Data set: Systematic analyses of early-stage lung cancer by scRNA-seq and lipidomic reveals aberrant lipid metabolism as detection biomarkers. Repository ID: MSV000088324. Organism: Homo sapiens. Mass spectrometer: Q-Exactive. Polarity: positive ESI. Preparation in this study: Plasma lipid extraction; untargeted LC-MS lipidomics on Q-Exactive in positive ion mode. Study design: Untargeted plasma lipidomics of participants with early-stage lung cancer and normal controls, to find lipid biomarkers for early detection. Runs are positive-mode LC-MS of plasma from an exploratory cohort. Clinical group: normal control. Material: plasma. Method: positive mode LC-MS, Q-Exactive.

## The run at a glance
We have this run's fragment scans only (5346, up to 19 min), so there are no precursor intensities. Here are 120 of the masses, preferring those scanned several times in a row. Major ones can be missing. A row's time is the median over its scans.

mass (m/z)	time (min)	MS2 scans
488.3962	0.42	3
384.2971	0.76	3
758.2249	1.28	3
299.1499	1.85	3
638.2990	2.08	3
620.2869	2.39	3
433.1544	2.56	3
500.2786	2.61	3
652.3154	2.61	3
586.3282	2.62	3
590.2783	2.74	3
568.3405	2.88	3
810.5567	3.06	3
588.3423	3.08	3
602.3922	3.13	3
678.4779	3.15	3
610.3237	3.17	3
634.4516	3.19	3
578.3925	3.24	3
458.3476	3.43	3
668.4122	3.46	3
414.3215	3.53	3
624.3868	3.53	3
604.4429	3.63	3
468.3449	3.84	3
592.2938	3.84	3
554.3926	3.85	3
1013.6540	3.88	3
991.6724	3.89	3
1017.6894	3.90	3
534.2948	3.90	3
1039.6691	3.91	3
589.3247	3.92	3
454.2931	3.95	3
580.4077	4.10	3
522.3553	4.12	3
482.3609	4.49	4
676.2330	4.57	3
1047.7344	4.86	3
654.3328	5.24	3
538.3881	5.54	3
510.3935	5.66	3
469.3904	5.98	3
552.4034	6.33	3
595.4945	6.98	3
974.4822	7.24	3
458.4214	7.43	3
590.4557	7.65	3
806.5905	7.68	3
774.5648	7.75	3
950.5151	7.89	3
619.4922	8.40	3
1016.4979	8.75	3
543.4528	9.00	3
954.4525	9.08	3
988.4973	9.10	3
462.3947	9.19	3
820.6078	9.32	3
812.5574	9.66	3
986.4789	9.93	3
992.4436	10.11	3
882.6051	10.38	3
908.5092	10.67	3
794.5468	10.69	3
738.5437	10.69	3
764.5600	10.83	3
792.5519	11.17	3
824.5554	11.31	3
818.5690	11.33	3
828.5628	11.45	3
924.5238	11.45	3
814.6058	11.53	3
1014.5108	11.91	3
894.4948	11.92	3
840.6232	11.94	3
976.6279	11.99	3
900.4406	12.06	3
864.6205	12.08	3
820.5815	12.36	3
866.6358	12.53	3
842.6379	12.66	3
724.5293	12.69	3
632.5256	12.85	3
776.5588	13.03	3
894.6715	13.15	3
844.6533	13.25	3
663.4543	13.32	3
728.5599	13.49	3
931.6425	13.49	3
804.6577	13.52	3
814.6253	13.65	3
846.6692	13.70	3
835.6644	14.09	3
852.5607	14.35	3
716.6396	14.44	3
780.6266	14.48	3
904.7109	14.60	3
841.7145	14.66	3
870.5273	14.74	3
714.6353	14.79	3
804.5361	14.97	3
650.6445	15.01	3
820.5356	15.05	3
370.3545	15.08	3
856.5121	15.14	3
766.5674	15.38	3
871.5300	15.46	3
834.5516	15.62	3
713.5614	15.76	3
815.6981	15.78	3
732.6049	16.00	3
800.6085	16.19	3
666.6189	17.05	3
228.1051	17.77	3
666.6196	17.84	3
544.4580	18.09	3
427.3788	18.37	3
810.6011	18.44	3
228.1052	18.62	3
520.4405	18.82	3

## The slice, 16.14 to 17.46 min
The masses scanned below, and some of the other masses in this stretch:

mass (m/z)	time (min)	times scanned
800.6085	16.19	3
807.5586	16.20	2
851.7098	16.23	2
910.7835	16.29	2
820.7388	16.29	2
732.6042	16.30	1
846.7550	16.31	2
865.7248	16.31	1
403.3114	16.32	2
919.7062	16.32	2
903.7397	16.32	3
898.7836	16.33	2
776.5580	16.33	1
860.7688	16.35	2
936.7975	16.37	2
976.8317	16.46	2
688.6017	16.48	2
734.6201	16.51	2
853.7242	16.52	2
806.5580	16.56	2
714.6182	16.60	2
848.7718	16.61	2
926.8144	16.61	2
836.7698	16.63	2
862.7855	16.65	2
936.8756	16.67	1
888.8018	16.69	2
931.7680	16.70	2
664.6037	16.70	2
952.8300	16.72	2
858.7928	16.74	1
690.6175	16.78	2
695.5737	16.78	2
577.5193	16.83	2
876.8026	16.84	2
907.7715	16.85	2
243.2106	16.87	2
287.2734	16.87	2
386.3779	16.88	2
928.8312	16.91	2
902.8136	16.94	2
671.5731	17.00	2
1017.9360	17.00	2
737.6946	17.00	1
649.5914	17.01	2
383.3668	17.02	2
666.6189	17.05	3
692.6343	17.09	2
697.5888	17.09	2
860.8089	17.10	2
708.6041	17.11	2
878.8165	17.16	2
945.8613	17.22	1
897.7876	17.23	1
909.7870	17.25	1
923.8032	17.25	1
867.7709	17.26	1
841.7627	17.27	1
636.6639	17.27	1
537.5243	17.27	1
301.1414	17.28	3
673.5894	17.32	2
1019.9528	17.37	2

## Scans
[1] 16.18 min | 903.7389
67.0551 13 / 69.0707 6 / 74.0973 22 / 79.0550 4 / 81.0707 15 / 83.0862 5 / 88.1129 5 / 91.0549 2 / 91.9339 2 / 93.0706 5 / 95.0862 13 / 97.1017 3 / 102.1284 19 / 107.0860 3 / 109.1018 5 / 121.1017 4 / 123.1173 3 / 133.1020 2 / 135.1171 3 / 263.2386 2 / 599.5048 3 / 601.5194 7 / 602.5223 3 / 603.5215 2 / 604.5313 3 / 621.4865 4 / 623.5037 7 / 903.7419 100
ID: Best ion formula, uncertain: C57H100NaO6+.
Peak assignments: 67.0551 C5H7+ | 69.0707 C5H9+ | 79.0550 C6H7+ | 81.0707 C6H9+ | 83.0862 C6H11+ | 91.0549 C7H7+ | 93.0706 C7H9+ | 95.0862 C7H11+ | 97.1017 C7H13+ | 107.0860 C8H11+ | 109.1018 C8H13+ | 121.1017 C9H13+ | 123.1173 C9H15+ | 133.1020 C10H13+ | 135.1171 C10H15+ | 263.2386 C18H31O+ | 621.4865 C39H66NaO4+ | 903.7419 C57H100NaO6+ precursor

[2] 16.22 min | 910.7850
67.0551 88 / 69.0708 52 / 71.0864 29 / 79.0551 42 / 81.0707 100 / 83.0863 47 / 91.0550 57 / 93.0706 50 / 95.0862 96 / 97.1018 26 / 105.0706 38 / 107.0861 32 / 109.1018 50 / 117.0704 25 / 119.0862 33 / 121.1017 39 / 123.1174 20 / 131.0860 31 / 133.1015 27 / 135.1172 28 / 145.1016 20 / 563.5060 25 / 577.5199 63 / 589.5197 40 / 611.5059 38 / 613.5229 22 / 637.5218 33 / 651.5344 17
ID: Lipid: TG 55:6 (C58H100O6, [M+NH4]+). Sum composition; the individual chains are not resolved.
Peak assignments: 67.0551 C5H7+ | 69.0708 C5H9+ | 71.0864 C5H11+ | 79.0551 C6H7+ | 81.0707 C6H9+ | 83.0863 C6H11+ | 91.0550 C7H7+ | 93.0706 C7H9+ | 95.0862 C7H11+ | 97.1018 C7H13+ | 105.0706 C8H9+ | 107.0861 C8H11+ | 109.1018 C8H13+ | 117.0704 C9H9+ | 119.0862 C9H11+ | 121.1017 C9H13+ | 123.1174 C9H15+ | 131.0860 C10H11+ | 133.1015 C10H13+ | 135.1172 C10H15+ | 145.1016 C11H13+ | 563.5060 C36H67O4+ | 577.5199 C37H69O4+ | 589.5197 C38H69O4+ | 611.5059 C40H67O4+ | 613.5229 C40H69O4+ | 637.5218 C42H69O4+ | 651.5344 C43H71O4+

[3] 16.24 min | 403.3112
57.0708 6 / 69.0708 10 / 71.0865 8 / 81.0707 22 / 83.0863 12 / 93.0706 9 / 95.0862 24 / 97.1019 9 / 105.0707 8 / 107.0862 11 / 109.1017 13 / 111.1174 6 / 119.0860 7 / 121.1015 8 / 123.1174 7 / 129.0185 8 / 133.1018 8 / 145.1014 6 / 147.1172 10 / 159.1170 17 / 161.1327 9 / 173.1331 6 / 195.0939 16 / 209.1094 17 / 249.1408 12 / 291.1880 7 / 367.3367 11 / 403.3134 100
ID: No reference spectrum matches. Ranked ion formulas (unconfirmed): C28H39N2+, score 0.37. Losses from the precursor: HCl to 367.3367. Small ions: 173.1331 C13H17+, 147.1172 C11H15+, 145.1014 C11H13+, 133.1018 C10H13+, 123.1174 C9H15+, 121.1015 C9H13+, 119.0860 C9H11+, 111.1174 C8H15+, 109.1017 C8H13+, 107.0862 C8H11+, 105.0707 C8H9+, 97.1019 C7H13+, 95.0862 C7H11+, 93.0706 C7H9+, 83.0863 C6H11+, 81.0707 C6H9+, 71.0865 C5H11+, 69.0708 C5H9+, 57.0708 C4H9+.

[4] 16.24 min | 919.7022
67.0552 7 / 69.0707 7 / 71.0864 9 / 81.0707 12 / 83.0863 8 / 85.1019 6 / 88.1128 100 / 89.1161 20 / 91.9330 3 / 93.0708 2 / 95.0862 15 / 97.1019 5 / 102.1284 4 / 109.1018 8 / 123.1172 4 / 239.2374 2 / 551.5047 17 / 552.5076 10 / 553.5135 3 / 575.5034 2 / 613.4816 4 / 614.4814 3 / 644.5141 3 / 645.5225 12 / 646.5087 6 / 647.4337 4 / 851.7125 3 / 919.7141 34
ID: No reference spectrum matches. No confident formula. Small ions: 109.1018 C8H13+, 97.1019 C7H13+, 95.0862 C7H11+, 88.1128 C5H14N+, 85.1019 C6H13+, 83.0863 C6H11+, 81.0707 C6H9+, 71.0864 C5H11+, 69.0707 C5H9+, 67.0552 C5H7+.

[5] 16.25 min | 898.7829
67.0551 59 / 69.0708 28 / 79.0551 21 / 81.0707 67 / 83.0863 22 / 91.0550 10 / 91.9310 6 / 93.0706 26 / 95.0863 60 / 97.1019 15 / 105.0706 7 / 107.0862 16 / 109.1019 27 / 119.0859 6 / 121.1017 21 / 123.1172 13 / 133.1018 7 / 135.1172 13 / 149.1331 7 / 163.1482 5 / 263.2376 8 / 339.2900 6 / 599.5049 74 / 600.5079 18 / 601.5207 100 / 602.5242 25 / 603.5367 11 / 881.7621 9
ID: [M+NH4]+ of TG 54:5, C57H100O6 (rule-based lipid annotation).
Peak assignments: 67.0551 C5H7+ | 69.0708 C5H9+ | 79.0551 C6H7+ | 81.0707 C6H9+ | 83.0863 C6H11+ | 91.0550 C7H7+ | 93.0706 C7H9+ | 95.0863 C7H11+ | 97.1019 C7H13+ | 105.0706 C8H9+ | 107.0862 C8H11+ | 109.1019 C8H13+ | 119.0859 C9H11+ | 121.1017 C9H13+ | 123.1172 C9H15+ | 133.1018 C10H13+ | 135.1172 C10H15+ | 149.1331 C11H17+ | 163.1482 C12H19+ | 263.2376 C18H31O+ | 339.2900 C21H39O3+ | 599.5049 C39H67O4+ | 601.5207 C39H69O4+ | 603.5367 C39H71O4+ | 881.7621 C57H101O6+ (NH3 lost)

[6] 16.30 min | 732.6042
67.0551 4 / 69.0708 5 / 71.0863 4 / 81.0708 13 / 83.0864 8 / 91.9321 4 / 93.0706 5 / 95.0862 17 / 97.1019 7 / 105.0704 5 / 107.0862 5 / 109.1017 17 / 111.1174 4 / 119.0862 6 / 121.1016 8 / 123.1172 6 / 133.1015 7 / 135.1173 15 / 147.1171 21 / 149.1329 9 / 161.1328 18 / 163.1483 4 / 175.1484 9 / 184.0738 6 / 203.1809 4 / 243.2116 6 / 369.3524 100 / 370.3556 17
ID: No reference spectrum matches. No confident formula. Small ions: 161.1328 C12H17+, 149.1329 C11H17+, 147.1171 C11H15+, 135.1173 C10H15+, 133.1015 C10H13+, 123.1172 C9H15+, 121.1016 C9H13+, 119.0862 C9H11+, 109.1017 C8H13+, 107.0862 C8H11+, 97.1019 C7H13+, 95.0862 C7H11+, 83.0864 C6H11+, 81.0708 C6H9+, 69.0708 C5H9+.

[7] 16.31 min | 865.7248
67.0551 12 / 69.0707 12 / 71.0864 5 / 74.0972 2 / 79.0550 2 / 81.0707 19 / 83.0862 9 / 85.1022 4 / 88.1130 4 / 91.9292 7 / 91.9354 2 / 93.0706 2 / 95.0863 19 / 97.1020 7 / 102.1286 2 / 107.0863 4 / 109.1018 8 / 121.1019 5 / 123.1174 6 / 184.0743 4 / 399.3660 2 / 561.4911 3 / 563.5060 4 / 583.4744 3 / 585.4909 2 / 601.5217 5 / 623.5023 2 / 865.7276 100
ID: Likely formula C54H98O6 ([M+Na]+, ion C54H98NaO6+). Class: Glycerolipids.
Peak assignments: 67.0551 C5H7+ | 69.0707 C5H9+ | 71.0864 C5H11+ | 79.0550 C6H7+ | 81.0707 C6H9+ | 83.0862 C6H11+ | 85.1022 C6H13+ | 93.0706 C7H9+ | 95.0863 C7H11+ | 97.1020 C7H13+ | 107.0863 C8H11+ | 109.1018 C8H13+ | 121.1019 C9H13+ | 123.1174 C9H15+ | 399.3660 C28H47O+ | 623.5023 C39H68NaO4+ | 865.7276 C54H98NaO6+ precursor

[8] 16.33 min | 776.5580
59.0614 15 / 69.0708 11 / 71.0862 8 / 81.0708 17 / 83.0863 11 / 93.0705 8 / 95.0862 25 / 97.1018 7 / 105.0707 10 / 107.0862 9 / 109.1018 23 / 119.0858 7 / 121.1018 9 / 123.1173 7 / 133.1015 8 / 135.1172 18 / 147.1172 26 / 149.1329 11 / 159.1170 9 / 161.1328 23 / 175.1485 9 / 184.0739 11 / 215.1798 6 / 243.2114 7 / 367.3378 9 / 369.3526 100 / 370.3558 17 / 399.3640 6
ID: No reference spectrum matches. No confident formula. Small ions: 161.1328 C12H17+, 149.1329 C11H17+, 147.1172 C11H15+, 135.1172 C10H15+, 133.1015 C10H13+, 123.1173 C9H15+, 121.1018 C9H13+, 119.0858 C9H11+, 109.1018 C8H13+, 107.0862 C8H11+, 105.0707 C8H9+, 97.1018 C7H13+, 95.0862 C7H11+, 93.0705 C7H9+, 83.0863 C6H11+, 81.0708 C6H9+, 71.0862 C5H11+, 69.0708 C5H9+, 59.0614 C2H7N2+.

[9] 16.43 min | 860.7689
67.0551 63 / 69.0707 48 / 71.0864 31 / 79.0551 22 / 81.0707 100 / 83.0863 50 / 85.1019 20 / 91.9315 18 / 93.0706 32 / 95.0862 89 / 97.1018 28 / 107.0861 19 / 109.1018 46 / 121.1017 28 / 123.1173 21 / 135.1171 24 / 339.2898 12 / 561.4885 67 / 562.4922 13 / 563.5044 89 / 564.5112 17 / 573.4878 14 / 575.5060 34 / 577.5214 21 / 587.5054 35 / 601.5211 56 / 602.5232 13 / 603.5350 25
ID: Comes out with scan 7, and the two masses fit one molecule, C54H98O6, as [M+Na]+ there and [M+NH4]+ here. Level 3: TG 51:3 | C54H98O6 | [M+NH4]+.
Peak assignments: 67.0551 C5H7+ | 69.0707 C5H9+ | 71.0864 C5H11+ | 79.0551 C6H7+ | 81.0707 C6H9+ | 83.0863 C6H11+ | 85.1019 C6H13+ | 93.0706 C7H9+ | 95.0862 C7H11+ | 97.1018 C7H13+ | 107.0861 C8H11+ | 109.1018 C8H13+ | 121.1017 C9H13+ | 123.1173 C9H15+ | 135.1171 C10H15+ | 339.2898 C21H39O3+ | 561.4885 C36H65O4+ | 563.5044 C36H67O4+ | 573.4878 C37H65O4+ | 575.5060 C37H67O4+ | 577.5214 C37H69O4+ | 587.5054 C38H67O4+ | 601.5211 C39H69O4+ | 603.5350 C39H71O4+

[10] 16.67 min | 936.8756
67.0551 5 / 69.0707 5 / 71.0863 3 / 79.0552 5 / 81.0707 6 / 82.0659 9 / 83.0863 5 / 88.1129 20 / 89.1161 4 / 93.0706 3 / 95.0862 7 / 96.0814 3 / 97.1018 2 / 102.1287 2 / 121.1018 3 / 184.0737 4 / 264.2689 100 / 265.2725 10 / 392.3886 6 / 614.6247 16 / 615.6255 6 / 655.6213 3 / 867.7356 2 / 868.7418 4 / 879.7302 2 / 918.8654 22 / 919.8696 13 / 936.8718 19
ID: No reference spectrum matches. No confident formula. Small ions: 95.0862 C7H11+, 88.1129 C5H14N+, 82.0659 C5H8N+, 81.0707 C6H9+.

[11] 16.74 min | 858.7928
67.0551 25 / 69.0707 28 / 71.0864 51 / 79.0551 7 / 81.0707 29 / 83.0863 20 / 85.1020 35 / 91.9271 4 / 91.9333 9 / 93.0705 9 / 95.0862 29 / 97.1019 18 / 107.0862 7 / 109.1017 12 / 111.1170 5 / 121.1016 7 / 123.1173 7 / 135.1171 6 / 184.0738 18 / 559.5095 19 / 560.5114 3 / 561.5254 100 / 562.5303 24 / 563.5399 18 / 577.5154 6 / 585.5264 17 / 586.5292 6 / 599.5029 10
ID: Best ion formula, uncertain: C55H104NO5+.
Peak assignments: 67.0551 C5H7+ | 69.0707 C5H9+ | 71.0864 C5H11+ | 79.0551 C6H7+ | 81.0707 C6H9+ | 83.0863 C6H11+ | 85.1020 C6H13+ | 93.0705 C7H9+ | 95.0862 C7H11+ | 97.1019 C7H13+ | 107.0862 C8H11+ | 109.1017 C8H13+ | 111.1170 C8H15+ | 121.1016 C9H13+ | 123.1173 C9H15+ | 135.1171 C10H15+ | 559.5095 C37H67O3+ | 561.5254 C37H69O3+ | 563.5399 C37H71O3+ | 585.5264 C39H69O3+

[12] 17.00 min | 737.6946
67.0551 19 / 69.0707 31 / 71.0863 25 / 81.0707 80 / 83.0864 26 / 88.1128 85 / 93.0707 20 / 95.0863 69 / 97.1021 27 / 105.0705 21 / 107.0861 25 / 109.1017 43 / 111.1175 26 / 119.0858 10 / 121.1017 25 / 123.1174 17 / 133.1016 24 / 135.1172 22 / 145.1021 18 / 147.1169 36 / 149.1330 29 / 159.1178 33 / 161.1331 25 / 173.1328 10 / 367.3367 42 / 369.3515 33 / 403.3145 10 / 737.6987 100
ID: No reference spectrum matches. Ranked ion formulas (unconfirmed): C49H89N2O2+, score 0.25. Small ions: 161.1331 C12H17+, 159.1178 C12H15+, 149.1330 C11H17+, 145.1021 C11H13+, 135.1172 C10H15+, 133.1016 C10H13+, 123.1174 C9H15+, 121.1017 C9H13+, 119.0858 C9H11+, 111.1175 C8H15+, 109.1017 C8H13+, 107.0861 C8H11+, 105.0705 C8H9+, 97.1021 C7H13+, 95.0863 C7H11+, 93.0707 C7H9+, 88.1128 C5H14N+, 83.0864 C6H11+, 81.0707 C6H9+, 71.0863 C5H11+, 69.0707 C5H9+, 67.0551 C5H7+.

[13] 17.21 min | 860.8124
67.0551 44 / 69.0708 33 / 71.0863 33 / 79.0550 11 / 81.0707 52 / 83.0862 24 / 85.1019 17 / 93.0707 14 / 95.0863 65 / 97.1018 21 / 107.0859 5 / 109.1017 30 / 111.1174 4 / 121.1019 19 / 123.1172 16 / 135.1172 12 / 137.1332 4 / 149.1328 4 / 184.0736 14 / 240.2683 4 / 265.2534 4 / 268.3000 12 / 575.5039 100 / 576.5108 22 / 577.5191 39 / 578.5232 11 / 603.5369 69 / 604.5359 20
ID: Likely formula C55H102O5 ([M+NH4]+, ion C55H106NO5+).
Peak assignments: 67.0551 C5H7+ | 69.0708 C5H9+ | 71.0863 C5H11+ | 79.0550 C6H7+ | 81.0707 C6H9+ | 83.0862 C6H11+ | 85.1019 C6H13+ | 93.0707 C7H9+ | 95.0863 C7H11+ | 97.1018 C7H13+ | 107.0859 C8H11+ | 109.1017 C8H13+ | 111.1174 C8H15+ | 121.1019 C9H13+ | 123.1172 C9H15+ | 135.1172 C10H15+ | 137.1332 C10H17+ | 240.2683 C16H34N+ | 268.3000 C18H38N+ | 575.5039 C37H67O4+ | 576.5108 C37H68O4+• | 577.5191 C37H69O4+ | 603.5369 C39H71O4+ | 604.5359 C38H70NO4+

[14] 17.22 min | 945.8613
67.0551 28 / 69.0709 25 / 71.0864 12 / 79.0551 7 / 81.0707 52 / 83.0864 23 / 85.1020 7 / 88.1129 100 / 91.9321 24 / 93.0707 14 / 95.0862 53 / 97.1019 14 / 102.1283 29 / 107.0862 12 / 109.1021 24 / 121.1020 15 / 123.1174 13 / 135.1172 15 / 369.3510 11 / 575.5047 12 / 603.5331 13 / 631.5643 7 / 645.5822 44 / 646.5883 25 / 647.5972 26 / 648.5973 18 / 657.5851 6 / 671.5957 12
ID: Composition C60H114NO6+; not identified further. Class: Glycerolipids. The selected precursor is its M+1 isotope peak.

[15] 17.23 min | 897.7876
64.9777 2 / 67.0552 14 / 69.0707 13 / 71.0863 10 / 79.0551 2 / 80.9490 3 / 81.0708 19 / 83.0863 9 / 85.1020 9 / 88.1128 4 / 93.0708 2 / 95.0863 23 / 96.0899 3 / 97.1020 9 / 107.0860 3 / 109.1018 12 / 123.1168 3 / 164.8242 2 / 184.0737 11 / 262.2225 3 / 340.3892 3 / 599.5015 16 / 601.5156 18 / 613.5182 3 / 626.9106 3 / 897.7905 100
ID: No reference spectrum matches. No confident formula. Small ions: 109.1018 C8H13+, 107.0860 C8H11+, 97.1020 C7H13+, 95.0863 C7H11+, 93.0708 C7H9+, 88.1128 C5H14N+, 85.1020 C6H13+, 83.0863 C6H11+, 81.0708 C6H9+, 79.0551 C6H7+, 71.0863 C5H11+, 69.0707 C5H9+, 67.0552 C5H7+.

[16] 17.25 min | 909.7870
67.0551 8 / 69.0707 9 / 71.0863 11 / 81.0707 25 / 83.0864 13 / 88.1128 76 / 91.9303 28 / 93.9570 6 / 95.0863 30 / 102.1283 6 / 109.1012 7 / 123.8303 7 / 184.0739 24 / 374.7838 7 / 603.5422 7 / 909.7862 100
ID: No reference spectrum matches. No confident formula. Small ions: 102.1283 C6H16N+, 95.0863 C7H11+, 88.1128 C5H14N+, 83.0864 C6H11+, 81.0707 C6H9+, 71.0863 C5H11+, 69.0707 C5H9+, 67.0551 C5H7+.

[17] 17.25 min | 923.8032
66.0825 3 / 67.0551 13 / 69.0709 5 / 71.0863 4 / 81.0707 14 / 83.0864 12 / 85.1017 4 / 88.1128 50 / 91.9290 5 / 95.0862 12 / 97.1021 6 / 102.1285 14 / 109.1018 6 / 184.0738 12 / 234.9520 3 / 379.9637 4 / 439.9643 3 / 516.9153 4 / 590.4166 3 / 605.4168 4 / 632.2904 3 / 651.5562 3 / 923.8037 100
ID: Best ion formula, uncertain: C58H108NaO6+. This scan alone may not settle the call.
Peak assignments: 67.0551 C5H7+ | 69.0709 C5H9+ | 71.0863 C5H11+ | 81.0707 C6H9+ | 83.0864 C6H11+ | 85.1017 C6H13+ | 95.0862 C7H11+ | 97.1021 C7H13+ | 109.1018 C8H13+ | 923.8037 C58H108NaO6+ precursor

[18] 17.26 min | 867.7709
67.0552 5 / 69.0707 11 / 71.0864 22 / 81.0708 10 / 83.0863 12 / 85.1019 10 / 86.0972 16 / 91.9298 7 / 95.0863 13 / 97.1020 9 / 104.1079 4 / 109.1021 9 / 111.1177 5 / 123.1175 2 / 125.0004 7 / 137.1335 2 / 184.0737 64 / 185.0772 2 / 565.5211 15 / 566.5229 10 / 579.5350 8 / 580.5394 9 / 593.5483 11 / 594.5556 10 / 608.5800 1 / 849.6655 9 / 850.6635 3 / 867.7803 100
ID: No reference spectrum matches. No confident formula. Small ions: 111.1177 C8H15+, 109.1021 C8H13+, 104.1079 C5H14NO+, 97.1020 C7H13+, 95.0863 C7H11+, 86.0972 C5H12N+, 85.1019 C6H13+, 83.0863 C6H11+, 81.0708 C6H9+, 71.0864 C5H11+, 69.0707 C5H9+, 67.0552 C5H7+.

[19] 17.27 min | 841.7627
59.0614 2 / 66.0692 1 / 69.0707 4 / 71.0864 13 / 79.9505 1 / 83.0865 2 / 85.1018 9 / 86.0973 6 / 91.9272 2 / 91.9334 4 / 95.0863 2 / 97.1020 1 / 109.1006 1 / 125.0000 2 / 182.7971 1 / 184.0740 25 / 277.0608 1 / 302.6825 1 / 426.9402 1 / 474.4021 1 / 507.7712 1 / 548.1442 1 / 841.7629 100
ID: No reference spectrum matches. No confident formula. Small ions: 95.0863 C7H11+, 86.0973 C5H12N+, 85.1018 C6H13+, 83.0865 C6H11+, 71.0864 C5H11+, 69.0707 C5H9+, 59.0614 C2H7N2+.

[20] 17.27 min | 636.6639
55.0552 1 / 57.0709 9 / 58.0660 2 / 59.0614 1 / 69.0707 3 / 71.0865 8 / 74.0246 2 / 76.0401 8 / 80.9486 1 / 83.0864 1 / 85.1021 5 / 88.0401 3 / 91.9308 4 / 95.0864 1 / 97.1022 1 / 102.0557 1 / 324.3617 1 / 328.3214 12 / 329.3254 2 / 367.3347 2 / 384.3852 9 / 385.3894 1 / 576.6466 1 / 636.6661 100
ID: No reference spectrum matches. Ranked ion formulas (unconfirmed): C42H86NO2+, score 0.77. Under C42H86NO2+: fragment formulas: 576.6466 C40H82N+, 384.3852 C24H50NO2+, 328.3214 C20H42NO2+, 102.0557 C4H8NO2+, 97.1022 C7H13+, 95.0864 C7H11+, 88.0401 C3H6NO2+, 85.1021 C6H13+, 83.0864 C6H11+, 76.0401 C2H6NO2+, 74.0246 C2H4NO2+, 71.0865 C5H11+, 69.0707 C5H9+, 58.0660 C3H8N+, 57.0709 C4H9+, 55.0552 C4H7+.

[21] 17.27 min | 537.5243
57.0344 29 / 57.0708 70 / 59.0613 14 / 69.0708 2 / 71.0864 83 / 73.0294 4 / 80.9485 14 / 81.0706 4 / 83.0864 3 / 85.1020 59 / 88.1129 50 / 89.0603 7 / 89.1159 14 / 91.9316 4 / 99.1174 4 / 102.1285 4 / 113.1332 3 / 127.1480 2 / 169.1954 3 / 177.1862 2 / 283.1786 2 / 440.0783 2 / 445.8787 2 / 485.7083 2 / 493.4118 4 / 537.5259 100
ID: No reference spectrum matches. No confident formula. Small ions: 102.1285 C6H16N+, 89.0603 C4H9O2+, 88.1129 C5H14N+, 85.1020 C6H13+, 81.0706 C6H9+, 71.0864 C5H11+, 59.0613 C2H7N2+, 57.0708 C4H9+, 57.0344 C3H5O+.

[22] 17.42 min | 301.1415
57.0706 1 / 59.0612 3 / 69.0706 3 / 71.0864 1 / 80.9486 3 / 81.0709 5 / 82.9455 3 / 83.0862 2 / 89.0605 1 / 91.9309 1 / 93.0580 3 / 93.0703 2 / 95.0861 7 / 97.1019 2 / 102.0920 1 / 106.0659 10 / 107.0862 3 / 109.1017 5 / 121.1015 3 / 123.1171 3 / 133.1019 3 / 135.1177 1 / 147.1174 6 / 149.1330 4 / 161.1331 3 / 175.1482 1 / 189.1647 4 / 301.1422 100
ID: Best ion formula, uncertain: C16H22NaO4+. This scan alone may not settle the call.
Peak assignments: 57.0706 C4H9+ | 69.0706 C5H9+ | 71.0864 C5H11+ | 81.0709 C6H9+ | 83.0862 C6H11+ | 93.0703 C7H9+ | 95.0861 C7H11+ | 97.1019 C7H13+ | 107.0862 C8H11+ | 109.1017 C8H13+ | 121.1015 C9H13+ | 123.1171 C9H15+ | 133.1019 C10H13+ | 135.1177 C10H15+ | 147.1174 C11H15+ | 149.1330 C11H17+ | 161.1331 C12H17+ | 175.1482 C13H19+ | 189.1647 C14H21+ | 301.1422 C16H22NaO4+ precursor

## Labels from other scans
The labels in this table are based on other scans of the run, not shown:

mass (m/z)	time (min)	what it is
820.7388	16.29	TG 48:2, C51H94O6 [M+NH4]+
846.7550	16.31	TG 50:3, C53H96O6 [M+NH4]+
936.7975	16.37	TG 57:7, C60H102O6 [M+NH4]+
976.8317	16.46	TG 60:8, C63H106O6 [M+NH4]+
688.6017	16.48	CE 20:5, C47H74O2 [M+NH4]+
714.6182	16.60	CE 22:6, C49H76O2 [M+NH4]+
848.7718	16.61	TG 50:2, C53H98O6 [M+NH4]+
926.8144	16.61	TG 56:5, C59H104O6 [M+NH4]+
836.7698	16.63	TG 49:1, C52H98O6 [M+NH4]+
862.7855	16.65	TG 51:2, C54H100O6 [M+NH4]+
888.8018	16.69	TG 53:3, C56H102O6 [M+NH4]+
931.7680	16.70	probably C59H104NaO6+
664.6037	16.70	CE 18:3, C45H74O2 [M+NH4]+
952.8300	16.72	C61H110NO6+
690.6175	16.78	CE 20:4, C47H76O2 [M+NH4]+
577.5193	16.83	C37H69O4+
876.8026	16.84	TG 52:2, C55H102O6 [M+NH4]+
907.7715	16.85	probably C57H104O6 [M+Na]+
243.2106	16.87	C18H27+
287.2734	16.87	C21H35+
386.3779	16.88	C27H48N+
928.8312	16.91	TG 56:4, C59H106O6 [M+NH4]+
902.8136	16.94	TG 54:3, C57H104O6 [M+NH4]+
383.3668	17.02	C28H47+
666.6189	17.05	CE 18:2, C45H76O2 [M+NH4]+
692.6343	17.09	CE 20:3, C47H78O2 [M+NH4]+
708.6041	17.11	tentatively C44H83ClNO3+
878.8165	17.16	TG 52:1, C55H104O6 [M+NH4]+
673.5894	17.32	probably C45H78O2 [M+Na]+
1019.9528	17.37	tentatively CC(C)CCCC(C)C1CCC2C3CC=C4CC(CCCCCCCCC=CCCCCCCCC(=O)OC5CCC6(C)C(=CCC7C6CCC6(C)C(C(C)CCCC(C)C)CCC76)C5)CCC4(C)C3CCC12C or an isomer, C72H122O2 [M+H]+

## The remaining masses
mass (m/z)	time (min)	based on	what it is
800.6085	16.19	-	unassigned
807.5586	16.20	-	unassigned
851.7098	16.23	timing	probably [M+Na]+ of the molecule that gives 846.7550 (TG 50:3)
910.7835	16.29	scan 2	TG 55:6, C58H100O6 [M+NH4]+
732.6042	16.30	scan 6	unassigned
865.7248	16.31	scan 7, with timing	probably [M+Na]+ of the molecule that gives 860.7688 (TG 51:3)
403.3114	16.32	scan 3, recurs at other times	unassigned (perhaps background, or a peak's tail)
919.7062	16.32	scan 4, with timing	probably [M+K]+ of the molecule that gives 898.7836 (TG 54:5)
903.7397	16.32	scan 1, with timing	probably [M+Na]+ of the molecule that gives 898.7836 (TG 54:5)
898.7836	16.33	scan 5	TG 54:5, C57H100O6 [M+NH4]+
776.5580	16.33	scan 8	unassigned
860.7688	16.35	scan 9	TG 51:3, C54H98O6 [M+NH4]+
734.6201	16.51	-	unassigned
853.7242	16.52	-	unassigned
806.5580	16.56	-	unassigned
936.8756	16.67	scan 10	unassigned
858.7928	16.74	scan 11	tentatively C55H104NO5+
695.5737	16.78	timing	probably [M+Na]+ of the molecule that gives 690.6175 (CE 20:4)
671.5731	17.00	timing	probably [M+Na]+ of the molecule that gives 666.6189 (CE 18:2)
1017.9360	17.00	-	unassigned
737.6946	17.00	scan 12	unassigned
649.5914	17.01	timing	probably [M+H]+ of the molecule that gives 666.6189 (CE 18:2)
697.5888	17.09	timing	probably [M+Na]+ of the molecule that gives 692.6343 (CE 20:3)
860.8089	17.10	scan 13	probably C55H102O5 [M+NH4]+
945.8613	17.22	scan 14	perhaps an isotope peak of C60H114NO6+
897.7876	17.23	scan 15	unassigned
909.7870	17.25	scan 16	unassigned
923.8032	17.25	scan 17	tentatively C58H108NaO6+
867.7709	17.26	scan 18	unassigned
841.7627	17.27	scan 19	unassigned
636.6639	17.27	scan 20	unassigned
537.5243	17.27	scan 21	unassigned
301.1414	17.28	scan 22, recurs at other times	tentatively C16H22NaO4+ (perhaps background, or a peak's tail)

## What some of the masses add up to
- At 16.31 min, 2 masses probably come from one molecule, TG 50:3 (C53H96O6): 846.7550 [M+NH4]+ and 851.7098 [M+Na]+.
- At 16.33 min, 3 masses probably come from one molecule, TG 54:5 (C57H100O6): 898.7836 [M+NH4]+, 903.7397 [M+Na]+ and 919.7062 [M+K]+.
- At 16.35 min, 2 masses probably come from one molecule, TG 51:3 (C54H98O6): 860.7688 [M+NH4]+ and 865.7248 [M+Na]+.
- At 16.78 min, 2 masses probably come from one molecule, CE 20:4 (C47H76O2): 690.6175 [M+NH4]+ and 695.5737 [M+Na]+.
- At 17.05 min, 3 masses probably come from one molecule, CE 18:2 (C45H76O2): 666.6189 [M+NH4]+, 649.5914 [M+H]+ and 671.5731 [M+Na]+.
- At 17.09 min, 2 masses probably come from one molecule, CE 20:3 (C47H78O2): 692.6343 [M+NH4]+ and 697.5888 [M+Na]+.